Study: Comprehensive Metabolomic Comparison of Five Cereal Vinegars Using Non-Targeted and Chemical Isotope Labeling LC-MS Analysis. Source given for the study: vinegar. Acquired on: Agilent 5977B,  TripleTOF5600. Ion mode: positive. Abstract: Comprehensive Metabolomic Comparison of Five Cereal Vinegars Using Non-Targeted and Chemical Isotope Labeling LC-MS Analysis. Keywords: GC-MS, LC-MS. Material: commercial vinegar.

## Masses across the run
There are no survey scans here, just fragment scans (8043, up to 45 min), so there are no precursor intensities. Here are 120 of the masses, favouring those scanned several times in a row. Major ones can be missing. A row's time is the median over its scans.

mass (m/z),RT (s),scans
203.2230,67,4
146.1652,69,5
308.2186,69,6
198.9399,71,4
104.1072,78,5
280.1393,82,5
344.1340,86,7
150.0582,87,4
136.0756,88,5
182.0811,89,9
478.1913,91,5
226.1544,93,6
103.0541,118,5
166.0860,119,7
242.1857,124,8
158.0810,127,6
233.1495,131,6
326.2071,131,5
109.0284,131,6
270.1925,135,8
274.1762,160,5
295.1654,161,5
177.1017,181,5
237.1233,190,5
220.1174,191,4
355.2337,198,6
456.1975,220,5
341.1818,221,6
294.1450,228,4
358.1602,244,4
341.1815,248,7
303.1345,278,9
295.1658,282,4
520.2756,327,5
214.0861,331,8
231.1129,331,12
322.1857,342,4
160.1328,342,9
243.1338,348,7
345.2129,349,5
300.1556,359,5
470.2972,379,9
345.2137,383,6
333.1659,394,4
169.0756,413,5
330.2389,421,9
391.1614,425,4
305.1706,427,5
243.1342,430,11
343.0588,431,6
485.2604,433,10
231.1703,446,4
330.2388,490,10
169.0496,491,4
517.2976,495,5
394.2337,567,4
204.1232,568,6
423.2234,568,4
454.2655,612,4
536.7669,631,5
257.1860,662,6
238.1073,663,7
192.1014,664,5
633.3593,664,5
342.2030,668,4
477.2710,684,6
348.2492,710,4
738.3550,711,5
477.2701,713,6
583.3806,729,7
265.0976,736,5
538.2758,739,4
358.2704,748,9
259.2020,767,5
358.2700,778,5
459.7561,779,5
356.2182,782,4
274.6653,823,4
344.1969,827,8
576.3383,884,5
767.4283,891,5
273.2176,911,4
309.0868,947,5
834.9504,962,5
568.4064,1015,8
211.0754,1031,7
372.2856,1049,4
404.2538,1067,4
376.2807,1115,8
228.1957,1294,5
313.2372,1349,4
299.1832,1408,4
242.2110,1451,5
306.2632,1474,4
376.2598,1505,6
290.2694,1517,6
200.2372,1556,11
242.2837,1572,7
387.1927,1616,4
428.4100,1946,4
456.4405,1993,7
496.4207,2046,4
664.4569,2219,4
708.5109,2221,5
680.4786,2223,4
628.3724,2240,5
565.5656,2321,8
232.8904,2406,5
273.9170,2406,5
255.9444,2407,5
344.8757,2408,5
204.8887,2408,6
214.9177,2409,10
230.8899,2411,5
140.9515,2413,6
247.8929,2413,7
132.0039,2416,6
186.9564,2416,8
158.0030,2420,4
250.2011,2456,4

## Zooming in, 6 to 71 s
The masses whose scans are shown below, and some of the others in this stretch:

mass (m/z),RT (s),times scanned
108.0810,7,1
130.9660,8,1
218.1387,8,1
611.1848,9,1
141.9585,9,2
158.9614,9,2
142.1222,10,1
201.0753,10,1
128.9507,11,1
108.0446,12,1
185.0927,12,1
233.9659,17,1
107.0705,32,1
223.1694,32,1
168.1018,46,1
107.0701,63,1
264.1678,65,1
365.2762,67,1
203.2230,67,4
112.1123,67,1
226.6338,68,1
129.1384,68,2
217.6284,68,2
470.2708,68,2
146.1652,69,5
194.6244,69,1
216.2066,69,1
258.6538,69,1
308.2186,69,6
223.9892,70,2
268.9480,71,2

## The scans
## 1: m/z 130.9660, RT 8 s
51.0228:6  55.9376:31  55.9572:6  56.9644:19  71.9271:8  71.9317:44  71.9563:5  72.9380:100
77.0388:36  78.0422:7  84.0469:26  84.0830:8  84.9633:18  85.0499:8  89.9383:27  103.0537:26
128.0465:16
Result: Likely inorganic or metal-containing ion. Confidence 0.80.

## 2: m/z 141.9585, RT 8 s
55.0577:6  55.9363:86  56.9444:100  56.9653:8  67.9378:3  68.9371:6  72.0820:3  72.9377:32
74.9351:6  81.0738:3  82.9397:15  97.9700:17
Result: Likely inorganic or metal-containing ion. Confidence 0.80.

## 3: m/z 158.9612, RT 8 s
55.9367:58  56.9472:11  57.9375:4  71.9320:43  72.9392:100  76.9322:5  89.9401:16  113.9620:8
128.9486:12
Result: Likely inorganic or metal-containing ion. Confidence 0.80.

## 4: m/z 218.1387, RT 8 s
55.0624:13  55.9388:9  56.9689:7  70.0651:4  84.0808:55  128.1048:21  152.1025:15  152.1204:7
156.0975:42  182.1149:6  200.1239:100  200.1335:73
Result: Tentative composition C10H20NO4+. This spectrum alone may not be enough to confirm it. Much of the strong signal is not assigned to this ion.

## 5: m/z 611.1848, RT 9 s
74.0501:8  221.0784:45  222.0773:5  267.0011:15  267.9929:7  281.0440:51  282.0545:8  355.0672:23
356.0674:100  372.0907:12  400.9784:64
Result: Ranked ion formulas (unconfirmed): C28H32N2NaO12+ 0.13.

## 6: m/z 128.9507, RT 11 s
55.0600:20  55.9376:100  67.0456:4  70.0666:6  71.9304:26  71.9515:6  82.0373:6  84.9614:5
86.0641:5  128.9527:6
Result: Likely inorganic or metal-containing ion. Confidence 0.80.

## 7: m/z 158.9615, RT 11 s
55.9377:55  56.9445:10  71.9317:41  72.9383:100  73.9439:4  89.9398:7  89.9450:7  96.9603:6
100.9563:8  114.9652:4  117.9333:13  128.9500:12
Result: Likely salt cluster ion. Confidence 0.80.

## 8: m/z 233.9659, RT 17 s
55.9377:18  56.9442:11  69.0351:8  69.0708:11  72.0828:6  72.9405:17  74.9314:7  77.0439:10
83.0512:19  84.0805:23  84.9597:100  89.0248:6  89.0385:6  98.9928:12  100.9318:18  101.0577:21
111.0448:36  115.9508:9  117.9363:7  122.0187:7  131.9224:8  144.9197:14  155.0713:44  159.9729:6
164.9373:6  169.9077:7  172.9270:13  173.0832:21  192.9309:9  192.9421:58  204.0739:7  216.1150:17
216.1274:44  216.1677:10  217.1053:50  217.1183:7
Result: Unknown.

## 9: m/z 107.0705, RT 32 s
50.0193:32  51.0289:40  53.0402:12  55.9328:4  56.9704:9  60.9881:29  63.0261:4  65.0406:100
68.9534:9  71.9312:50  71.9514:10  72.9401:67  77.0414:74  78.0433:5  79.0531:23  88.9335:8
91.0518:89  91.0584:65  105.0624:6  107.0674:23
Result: Tentative composition C4H11O3+. This spectrum alone may not be enough to confirm it. Much of the strong signal is not assigned to this ion.

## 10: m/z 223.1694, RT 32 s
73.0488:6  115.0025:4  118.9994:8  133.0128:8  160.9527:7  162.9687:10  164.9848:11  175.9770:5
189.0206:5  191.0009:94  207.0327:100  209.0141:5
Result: Tentative composition C14H23O2+. This spectrum alone may not be enough to confirm it. Much of the strong signal is not assigned to this ion.

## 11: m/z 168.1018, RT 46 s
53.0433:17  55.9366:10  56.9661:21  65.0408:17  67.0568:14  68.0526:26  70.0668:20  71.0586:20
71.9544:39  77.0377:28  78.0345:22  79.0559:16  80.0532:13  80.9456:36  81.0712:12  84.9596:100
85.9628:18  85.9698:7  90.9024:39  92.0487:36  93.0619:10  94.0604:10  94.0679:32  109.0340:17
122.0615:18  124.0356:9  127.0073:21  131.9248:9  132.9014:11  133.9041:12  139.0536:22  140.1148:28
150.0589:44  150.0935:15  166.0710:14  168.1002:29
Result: Ion C9H14NO2+, likely [M+H]+ of C9H13NO2; structure open. Much of the strong signal is not assigned to this ion.

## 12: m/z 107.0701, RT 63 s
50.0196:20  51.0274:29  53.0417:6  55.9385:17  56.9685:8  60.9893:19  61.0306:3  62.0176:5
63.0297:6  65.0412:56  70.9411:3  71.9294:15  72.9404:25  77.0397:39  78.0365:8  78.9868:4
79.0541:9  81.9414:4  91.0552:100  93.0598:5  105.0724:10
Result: Tentative composition C4H11O3+. This spectrum alone may not be enough to confirm it. Much of the strong signal is not assigned to this ion.

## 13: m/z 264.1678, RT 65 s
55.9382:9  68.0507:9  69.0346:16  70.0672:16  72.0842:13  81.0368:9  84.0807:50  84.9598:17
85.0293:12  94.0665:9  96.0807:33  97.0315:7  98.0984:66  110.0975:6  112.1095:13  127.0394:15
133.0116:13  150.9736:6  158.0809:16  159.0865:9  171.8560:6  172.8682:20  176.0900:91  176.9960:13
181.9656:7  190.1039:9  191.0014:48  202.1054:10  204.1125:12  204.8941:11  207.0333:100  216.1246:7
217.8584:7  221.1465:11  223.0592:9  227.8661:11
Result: Low-mass fragments fit 110.0975 C7H12N+, 96.0807 C6H10N+, 85.0293 C4H5O2+, 84.0807 C5H10N+. Commonly read as 84.0807 (lysine or pipecolate immonium), though other structures fit.

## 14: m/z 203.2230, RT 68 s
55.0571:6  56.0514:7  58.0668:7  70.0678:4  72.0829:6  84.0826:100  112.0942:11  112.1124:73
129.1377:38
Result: The ion is C10H27N4+. This scan alone may not settle the call. Much of the strong signal is not assigned to this ion.

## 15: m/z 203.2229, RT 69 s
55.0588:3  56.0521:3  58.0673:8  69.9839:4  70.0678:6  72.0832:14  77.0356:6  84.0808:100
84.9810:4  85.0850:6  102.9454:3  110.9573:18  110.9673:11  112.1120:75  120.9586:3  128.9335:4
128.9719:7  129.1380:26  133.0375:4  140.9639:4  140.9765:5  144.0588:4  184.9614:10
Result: The ion is C10H27N4+. This scan alone may not settle the call. Much of the strong signal is not assigned to this ion.

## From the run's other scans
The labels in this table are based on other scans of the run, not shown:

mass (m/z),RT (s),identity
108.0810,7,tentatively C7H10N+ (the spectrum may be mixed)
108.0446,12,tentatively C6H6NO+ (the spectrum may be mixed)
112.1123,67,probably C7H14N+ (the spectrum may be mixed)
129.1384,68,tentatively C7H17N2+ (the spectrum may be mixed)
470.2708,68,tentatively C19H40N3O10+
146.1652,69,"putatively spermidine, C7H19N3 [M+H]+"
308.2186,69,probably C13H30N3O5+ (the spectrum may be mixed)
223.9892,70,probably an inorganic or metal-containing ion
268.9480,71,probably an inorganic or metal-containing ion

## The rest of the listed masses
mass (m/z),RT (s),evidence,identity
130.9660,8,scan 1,probably an inorganic or metal-containing ion
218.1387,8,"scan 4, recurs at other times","tentatively C10H20NO4+ (the spectrum may be mixed) (perhaps background, or a peak's tail)"
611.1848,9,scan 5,unlabelled
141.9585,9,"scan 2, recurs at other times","probably an inorganic or metal-containing ion (perhaps background, or a peak's tail)"
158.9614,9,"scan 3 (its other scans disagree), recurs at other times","probably an inorganic or metal-containing ion (perhaps background, or a peak's tail)"
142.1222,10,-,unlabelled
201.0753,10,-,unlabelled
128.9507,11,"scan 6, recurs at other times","probably an inorganic or metal-containing ion (perhaps background, or a peak's tail)"
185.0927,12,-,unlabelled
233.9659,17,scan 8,unlabelled
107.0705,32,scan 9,tentatively C4H11O3+ (the spectrum may be mixed)
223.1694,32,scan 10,tentatively C14H23O2+ (the spectrum may be mixed)
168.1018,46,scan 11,probably C9H13NO2 [M+H]+ (the spectrum may be mixed)
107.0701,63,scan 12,tentatively C4H11O3+ (the spectrum may be mixed)
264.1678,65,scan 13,unlabelled
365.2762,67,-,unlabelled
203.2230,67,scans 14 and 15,probably C10H27N4+ (the spectrum may be mixed)
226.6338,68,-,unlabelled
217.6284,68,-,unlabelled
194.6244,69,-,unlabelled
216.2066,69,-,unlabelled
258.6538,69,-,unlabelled